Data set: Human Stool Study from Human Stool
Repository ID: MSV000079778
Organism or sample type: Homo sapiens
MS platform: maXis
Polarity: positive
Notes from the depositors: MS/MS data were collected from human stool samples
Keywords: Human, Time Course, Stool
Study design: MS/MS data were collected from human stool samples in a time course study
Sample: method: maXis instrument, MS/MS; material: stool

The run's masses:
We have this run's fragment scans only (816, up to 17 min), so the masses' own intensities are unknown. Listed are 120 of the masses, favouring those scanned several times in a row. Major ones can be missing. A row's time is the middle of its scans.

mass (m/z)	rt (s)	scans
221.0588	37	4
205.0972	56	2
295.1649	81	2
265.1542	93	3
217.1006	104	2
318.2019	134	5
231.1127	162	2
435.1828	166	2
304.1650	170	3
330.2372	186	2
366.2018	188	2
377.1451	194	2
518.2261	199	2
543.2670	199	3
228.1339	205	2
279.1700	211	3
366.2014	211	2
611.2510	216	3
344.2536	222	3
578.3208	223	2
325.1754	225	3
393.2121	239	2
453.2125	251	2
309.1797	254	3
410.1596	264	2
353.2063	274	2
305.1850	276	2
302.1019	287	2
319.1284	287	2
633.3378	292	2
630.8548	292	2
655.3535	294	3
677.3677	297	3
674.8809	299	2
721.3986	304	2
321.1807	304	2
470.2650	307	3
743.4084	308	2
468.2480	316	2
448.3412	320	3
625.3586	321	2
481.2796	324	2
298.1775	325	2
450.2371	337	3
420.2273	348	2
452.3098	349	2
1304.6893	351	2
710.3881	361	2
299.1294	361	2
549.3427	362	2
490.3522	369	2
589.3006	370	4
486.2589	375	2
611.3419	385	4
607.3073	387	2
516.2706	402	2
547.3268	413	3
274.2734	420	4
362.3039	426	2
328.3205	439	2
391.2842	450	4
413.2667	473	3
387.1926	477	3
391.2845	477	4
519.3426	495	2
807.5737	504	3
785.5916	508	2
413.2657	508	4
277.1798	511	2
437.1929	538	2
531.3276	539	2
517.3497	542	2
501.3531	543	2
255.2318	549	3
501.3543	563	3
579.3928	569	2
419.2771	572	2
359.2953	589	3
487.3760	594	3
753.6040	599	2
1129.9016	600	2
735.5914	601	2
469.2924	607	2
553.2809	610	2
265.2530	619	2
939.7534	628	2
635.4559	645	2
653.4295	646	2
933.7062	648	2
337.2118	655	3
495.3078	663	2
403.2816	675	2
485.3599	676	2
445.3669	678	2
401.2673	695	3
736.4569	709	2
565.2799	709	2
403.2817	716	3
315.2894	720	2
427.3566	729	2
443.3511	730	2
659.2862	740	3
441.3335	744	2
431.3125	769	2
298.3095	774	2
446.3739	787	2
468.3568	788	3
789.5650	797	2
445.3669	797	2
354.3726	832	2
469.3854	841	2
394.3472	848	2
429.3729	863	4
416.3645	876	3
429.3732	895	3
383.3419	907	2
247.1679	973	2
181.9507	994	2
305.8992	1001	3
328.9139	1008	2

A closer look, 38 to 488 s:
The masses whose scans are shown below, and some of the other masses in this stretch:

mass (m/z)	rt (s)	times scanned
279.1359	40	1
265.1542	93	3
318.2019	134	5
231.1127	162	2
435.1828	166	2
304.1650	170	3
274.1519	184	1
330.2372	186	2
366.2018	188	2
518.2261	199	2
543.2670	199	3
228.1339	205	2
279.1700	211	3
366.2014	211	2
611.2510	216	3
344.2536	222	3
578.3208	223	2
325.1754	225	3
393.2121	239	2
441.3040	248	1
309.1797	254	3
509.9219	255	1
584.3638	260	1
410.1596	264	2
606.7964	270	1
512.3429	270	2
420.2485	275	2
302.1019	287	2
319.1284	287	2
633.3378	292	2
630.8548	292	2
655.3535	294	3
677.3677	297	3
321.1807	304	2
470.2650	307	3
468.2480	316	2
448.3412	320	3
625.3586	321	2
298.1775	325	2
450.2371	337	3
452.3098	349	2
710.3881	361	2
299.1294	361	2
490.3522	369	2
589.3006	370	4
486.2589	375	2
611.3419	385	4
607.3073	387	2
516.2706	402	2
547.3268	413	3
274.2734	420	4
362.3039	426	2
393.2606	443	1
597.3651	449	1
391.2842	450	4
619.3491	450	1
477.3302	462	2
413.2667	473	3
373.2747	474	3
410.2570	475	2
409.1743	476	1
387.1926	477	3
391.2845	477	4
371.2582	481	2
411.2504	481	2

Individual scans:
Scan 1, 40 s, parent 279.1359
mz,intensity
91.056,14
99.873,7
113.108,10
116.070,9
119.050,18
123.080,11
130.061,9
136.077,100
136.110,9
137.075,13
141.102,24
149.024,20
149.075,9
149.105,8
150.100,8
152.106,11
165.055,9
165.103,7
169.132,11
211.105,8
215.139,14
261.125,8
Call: Tentative composition C14H19N2O4+. This spectrum alone may not be enough to confirm it.
Peaks:
  113.108: C6H13N2+
  119.050: C8H7O+
  123.080: C8H11O+
  136.077: C8H10NO+
  141.102: C7H13N2O+
  149.024: C8H5O3+
  165.055: C9H9O3+
  165.103: C9H13N2O+
  261.125: C14H17N2O3+ (H2O lost)

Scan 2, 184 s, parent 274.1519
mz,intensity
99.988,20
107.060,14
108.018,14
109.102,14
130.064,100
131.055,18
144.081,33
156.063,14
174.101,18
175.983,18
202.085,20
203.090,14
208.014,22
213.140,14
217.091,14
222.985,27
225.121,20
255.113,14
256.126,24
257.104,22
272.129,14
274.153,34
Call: By mass alone: 109.102 C8H13+, 108.018 C4H2N3O+, 107.060 C6H7N2+.

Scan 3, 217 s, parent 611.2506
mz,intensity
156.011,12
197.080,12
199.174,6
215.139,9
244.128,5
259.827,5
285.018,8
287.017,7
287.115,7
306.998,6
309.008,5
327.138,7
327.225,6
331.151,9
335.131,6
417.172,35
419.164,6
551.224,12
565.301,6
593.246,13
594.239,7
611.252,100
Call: No confident match or formula.

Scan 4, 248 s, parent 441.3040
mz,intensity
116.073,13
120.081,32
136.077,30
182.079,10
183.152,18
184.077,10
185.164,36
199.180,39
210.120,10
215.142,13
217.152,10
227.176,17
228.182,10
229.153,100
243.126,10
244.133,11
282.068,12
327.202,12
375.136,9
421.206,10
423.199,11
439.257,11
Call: By mass alone: 136.077 C8H10NO+, 120.081 C8H10N+. Often a marker: 136.077 (tyrosine immonium), 120.081 (phenylalanine immonium); isomers are possible.

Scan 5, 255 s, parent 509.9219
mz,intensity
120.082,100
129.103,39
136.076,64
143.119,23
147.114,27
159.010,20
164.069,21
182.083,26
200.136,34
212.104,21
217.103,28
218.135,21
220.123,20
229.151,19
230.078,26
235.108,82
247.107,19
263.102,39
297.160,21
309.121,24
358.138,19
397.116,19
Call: By mass alone: 136.076 C8H10NO+, 129.103 C6H13N2O+, 120.082 C8H10N+. Often a marker: 136.076 (tyrosine immonium), 120.082 (phenylalanine immonium); isomers are possible.

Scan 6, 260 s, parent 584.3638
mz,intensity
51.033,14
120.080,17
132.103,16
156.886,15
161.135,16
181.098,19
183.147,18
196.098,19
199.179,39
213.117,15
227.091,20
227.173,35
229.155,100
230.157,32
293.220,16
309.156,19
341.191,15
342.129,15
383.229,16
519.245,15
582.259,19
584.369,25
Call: By mass alone: 132.103 C6H14NO2+.

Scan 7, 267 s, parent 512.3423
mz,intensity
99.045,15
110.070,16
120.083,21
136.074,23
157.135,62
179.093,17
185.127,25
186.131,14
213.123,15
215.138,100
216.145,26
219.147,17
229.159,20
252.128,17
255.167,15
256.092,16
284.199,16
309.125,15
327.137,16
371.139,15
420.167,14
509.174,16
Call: By mass alone: 157.135 C8H17N2O+, 99.045 C5H7O2+.

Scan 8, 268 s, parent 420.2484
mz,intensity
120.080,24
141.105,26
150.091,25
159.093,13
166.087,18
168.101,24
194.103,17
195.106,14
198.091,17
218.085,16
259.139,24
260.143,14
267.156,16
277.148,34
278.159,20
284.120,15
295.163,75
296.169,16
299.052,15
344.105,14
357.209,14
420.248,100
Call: By mass alone: 120.080 C8H10N+. Often a marker: 120.080 (phenylalanine immonium); isomers are possible.

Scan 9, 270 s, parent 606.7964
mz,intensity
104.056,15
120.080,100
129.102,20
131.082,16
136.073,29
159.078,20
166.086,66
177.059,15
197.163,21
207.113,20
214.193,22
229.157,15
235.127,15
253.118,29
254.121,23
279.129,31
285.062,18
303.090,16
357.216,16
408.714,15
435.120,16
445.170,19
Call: By mass alone: 120.080 C8H10N+. Often a marker: 120.080 (phenylalanine immonium); isomers are possible.

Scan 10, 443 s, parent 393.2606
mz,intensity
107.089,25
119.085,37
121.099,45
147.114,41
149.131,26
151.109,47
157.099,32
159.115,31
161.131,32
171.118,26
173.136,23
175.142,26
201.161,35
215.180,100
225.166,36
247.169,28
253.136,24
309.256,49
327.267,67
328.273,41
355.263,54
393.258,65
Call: By mass alone: 119.085 C9H11+.

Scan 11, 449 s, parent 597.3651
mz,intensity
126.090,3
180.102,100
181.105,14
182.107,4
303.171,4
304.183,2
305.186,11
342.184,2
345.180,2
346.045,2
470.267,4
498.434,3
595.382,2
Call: Tentative composition C33H49N4O6+.
Peaks:
  180.102: C10H14NO2+
  305.186: C17H25N2O3+

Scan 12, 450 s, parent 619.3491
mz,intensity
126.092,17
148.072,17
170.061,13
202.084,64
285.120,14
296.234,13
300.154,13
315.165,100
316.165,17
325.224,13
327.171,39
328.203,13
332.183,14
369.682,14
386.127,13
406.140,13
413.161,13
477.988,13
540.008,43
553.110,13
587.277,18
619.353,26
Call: Likely Stercobilinogen, CCC1C(=O)NC(Cc2[nH]c(Cc3[nH]c(CC4NC(=O)C(C)C4CC)c(C)c3CCC(=O)O)c(CCC(=O)O)c2C)C1C (C33H48N4O6, [M+Na]+). A better scan would help confirm this.
Peaks:
  126.092: C7H12NO+
  148.072: C4H10N3O3+
  170.061: C11H8NO+
  202.084: C10H13NNaO2+
  300.154: C11H23N3NaO5+
  406.140: C20H21N3NaO5+
  619.353: precursor
Ranked candidates for C33H48N4O6 [M+Na]+:
  Stercobilinogen, CCC1C(=O)NC(Cc2[nH]c(Cc3[nH]c(CC4NC(=O)C(C)C4CC)c(C)c3CCC(=O)O)c(CCC(=O)O)c2C)C1C (71%)
  other (29%)

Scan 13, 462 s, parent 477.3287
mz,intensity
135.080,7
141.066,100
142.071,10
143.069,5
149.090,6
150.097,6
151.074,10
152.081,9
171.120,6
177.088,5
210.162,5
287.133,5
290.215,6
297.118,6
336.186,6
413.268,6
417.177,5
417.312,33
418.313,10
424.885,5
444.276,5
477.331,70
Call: Tentative composition C27H45N2O5+. A better scan would help confirm this.
Peaks:
  135.080: C9H11O+
  141.066: C6H9N2O2+
  177.088: C6H13N2O4+
  413.268: C26H37O4+
  417.312: C25H41N2O3+ (C2H4O2 lost)
  477.331: precursor

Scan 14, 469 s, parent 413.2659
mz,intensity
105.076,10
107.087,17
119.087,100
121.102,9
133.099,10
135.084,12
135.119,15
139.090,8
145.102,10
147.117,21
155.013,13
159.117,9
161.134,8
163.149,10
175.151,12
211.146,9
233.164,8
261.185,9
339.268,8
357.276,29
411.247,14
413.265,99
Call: [M+Na]+ of C24H38O4; a weak lead is Apocholic acid, CC(CCC(=O)O)C1CCC2=C3CCC4CC(O)CCC4(C)C3CC(O)C21C or something close to it. Class: Steroids and steroid derivatives.
Peaks:
  119.087: C9H11+
  121.102: C9H13+
  145.102: C11H13+
  147.117: C11H15+
  159.117: C12H15+
  161.134: C12H17+
  163.149: C12H19+
  357.276: C22H38NaO2+ (C2O2 lost)
  413.265: precursor
Ranked candidates for C24H38O4 [M+Na]+:
  Apocholic acid, CC(CCC(=O)O)C1CCC2=C3CCC4CC(O)CCC4(C)C3CC(O)C21C (39%)
  3beta,6beta-Dihydroxychol-4-en-24-oic Acid, CC(CCC(=O)O)C1CCC2C3CC(O)C4=CC(O)CCC4(C)C3CCC12C (28%)
  3beta,7beta-Dihydroxychol-5-en-24-oic Acid, CC(CCC(=O)O)C1CCC2C3C(O)C=C4CC(O)CCC4(C)C3CCC12C (7%)
  other (26%)

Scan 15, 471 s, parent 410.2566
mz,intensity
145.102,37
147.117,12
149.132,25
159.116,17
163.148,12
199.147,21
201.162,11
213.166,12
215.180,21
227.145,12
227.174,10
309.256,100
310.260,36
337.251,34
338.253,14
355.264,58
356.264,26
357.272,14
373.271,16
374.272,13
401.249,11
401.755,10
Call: By mass alone: 163.148 C12H19+, 149.132 C11H17+, 147.117 C11H15+, 145.102 C11H13+.

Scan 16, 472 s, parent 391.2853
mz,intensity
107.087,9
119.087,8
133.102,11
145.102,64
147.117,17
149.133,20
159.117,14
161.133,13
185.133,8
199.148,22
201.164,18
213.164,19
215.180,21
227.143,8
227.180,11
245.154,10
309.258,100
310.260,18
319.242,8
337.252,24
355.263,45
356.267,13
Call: Elutes with scan 14, and together they fit one molecule, C24H38O4, as [M+Na]+ there and [M+H]+ here. Without that clue: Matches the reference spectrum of 12-Ketolithocholic acid. Formula C24H38O4, ion [M+H]+, structure CC(CCC(=O)O)C1CCC2C3CCC4CC(O)CCC4(C)C3CC(=O)C12C. Belongs to Lipids and lipid-like molecules > Steroids and steroid derivatives.
Peaks:
  107.087: C8H11+
  119.087: C9H11+
  133.102: C10H13+
  145.102: C11H13+
  147.117: C11H15+
  149.133: C11H17+
  159.117: C12H15+
  161.133: C12H17+
  185.133: C14H17+
  199.148: C15H19+
  201.164: C15H21+
  213.164: C16H21+
  215.180: C16H23+
  227.180: C17H23+
  245.154: C16H21O2+
  309.258: C23H33+
  319.242: C24H31+
  337.252: C24H33O+ (3 H2O lost)
  355.263: C24H35O2+ (2 H2O lost)

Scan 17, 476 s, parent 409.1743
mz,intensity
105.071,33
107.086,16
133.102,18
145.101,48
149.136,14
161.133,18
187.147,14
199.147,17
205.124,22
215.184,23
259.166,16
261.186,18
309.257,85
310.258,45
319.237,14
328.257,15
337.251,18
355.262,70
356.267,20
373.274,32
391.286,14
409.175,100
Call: By mass alone: 161.133 C12H17+, 145.101 C11H13+, 133.102 C10H13+, 107.086 C8H11+.

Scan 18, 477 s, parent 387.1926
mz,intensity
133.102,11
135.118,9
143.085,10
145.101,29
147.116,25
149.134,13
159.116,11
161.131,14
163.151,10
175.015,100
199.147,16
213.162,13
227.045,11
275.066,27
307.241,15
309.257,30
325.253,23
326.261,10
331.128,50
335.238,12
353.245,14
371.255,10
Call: By mass alone: 145.101 C11H13+, 135.118 C10H15+, 133.102 C10H13+.

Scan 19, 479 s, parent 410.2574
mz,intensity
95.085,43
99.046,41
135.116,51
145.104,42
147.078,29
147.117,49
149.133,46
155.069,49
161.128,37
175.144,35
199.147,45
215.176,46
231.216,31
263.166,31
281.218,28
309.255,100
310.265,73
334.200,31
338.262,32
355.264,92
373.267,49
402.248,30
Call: By mass alone: 149.133 C11H17+, 147.117 C11H15+, 135.116 C10H15+.

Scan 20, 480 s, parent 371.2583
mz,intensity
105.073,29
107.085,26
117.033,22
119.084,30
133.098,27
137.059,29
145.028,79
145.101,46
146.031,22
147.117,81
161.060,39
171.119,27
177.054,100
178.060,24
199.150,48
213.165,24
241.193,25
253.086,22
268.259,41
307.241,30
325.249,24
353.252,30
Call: Composition C24H35O3+; not identified further.

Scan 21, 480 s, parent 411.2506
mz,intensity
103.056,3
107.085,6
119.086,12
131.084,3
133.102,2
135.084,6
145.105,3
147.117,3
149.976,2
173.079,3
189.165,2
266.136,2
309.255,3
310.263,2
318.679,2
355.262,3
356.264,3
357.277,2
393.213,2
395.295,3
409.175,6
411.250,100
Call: Tentative composition C24H36NaO4+.

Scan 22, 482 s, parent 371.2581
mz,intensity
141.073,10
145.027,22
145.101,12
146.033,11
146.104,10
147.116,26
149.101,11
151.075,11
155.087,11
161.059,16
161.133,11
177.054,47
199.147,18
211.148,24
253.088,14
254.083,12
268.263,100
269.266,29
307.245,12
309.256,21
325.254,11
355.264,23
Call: Tentative composition C24H35O3+.

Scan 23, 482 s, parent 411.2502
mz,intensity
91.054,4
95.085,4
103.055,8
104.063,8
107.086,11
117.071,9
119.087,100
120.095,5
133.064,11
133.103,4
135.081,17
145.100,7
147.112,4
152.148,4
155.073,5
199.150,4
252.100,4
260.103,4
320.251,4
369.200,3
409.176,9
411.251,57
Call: [M+Na]+ of C24H36O4; best candidate, uncertain: 3,12-Diketocholanic acid, CC(CCC(=O)O)C1CCC2C3CCC4CC(=O)CCC4(C)C3CC(=O)C12C. Class: Steroids and steroid derivatives. Another ion of the same compound would help confirm this.
Peaks:
  91.054: C7H7+
  103.055: C8H7+
  107.086: C8H11+
  119.087: C9H11+
  133.064: C7H10NaO+
  135.081: C9H11O+
  145.100: C11H13+
  199.150: C15H19+
  411.251: precursor

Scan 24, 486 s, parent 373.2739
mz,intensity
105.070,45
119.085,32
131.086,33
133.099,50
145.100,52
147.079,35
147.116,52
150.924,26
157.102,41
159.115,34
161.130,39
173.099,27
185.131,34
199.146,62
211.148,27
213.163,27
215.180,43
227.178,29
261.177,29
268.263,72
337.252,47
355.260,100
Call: This mass peaks at the same time as that of scan 16, and together they fit one molecule, C24H38O4, as [M+H]+ there and [M+H-H2O]+ here. So this ion is probably C24H37O3+.

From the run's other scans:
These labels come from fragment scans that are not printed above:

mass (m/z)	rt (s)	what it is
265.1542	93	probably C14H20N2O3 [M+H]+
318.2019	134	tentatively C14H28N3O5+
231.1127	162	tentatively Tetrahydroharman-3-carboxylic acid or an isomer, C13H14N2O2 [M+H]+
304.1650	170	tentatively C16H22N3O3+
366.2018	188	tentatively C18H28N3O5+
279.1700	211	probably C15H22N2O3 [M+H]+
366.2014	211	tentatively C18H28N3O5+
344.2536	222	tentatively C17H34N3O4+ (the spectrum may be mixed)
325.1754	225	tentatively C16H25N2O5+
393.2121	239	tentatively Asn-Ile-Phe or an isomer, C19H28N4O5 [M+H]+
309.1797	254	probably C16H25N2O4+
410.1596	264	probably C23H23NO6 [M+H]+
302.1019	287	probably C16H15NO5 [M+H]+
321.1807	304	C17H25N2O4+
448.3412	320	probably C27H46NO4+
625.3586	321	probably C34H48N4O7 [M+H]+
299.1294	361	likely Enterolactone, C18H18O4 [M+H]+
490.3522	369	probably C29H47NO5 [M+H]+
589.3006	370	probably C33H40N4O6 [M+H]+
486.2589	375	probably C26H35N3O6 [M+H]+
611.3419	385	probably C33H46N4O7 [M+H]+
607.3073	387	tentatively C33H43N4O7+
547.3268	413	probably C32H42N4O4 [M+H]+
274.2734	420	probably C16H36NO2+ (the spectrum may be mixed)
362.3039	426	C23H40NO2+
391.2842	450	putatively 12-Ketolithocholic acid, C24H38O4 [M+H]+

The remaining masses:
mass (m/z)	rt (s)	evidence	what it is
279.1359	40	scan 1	tentatively C14H19N2O4+
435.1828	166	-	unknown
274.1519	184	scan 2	unknown
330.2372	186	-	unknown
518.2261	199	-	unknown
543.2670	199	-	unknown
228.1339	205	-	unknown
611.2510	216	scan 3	unknown
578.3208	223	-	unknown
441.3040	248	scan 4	unknown
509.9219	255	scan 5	unknown
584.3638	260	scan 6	unknown
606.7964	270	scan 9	unknown
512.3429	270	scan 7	unknown
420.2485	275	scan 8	unknown
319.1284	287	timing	probably [M+NH4]+ of the molecule that gives 302.1019 (C16H15NO5)
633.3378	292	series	probably an ethoxylated polymer, one of a series with steps of C2H4O
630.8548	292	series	probably an ethoxylated polymer, one of a series with steps of C2H4O
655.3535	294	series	probably an ethoxylated polymer, one of a series with steps of C2H4O
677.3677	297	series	probably an ethoxylated polymer, one of a series with steps of C2H4O
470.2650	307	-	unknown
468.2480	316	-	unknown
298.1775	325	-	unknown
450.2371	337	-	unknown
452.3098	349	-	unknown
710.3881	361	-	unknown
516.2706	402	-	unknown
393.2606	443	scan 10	unknown
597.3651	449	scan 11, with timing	probably [M+H]+ of the molecule that gives 619.3491 (likely Stercobilinogen)
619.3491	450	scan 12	likely Stercobilinogen, C33H48N4O6 [M+Na]+
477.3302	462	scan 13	tentatively C27H45N2O5+
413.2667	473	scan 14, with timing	tentatively Apocholic acid or an isomer, C24H38O4 [M+Na]+, though it may just be [M+Na]+ of the molecule that gives 391.2845 (putatively 12-Ketolithocholic acid)
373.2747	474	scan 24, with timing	probably [M+H-H2O]+ of the molecule that gives 391.2845 (putatively 12-Ketolithocholic acid)
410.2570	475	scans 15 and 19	unknown
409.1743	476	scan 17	unknown
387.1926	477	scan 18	unknown
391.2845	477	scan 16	putatively 12-Ketolithocholic acid, C24H38O4 [M+H]+
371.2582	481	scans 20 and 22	probably C24H35O3+
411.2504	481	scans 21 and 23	tentatively 3,12-Diketocholanic acid, C24H36O4 [M+Na]+

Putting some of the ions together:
- At 287 s, 2 masses probably come from one molecule, C16H15NO5: 302.1019 [M+H]+ and 319.1284 [M+NH4]+.
- At 450 s, 2 masses probably come from one molecule, likely Stercobilinogen (C33H48N4O6): 619.3491 [M+Na]+ and 597.3651 [M+H]+.
- At 477 s, 2 masses probably come from one molecule, putatively 12-Ketolithocholic acid (C24H38O4): 391.2845 [M+H]+ and 373.2747 [M+H-H2O]+.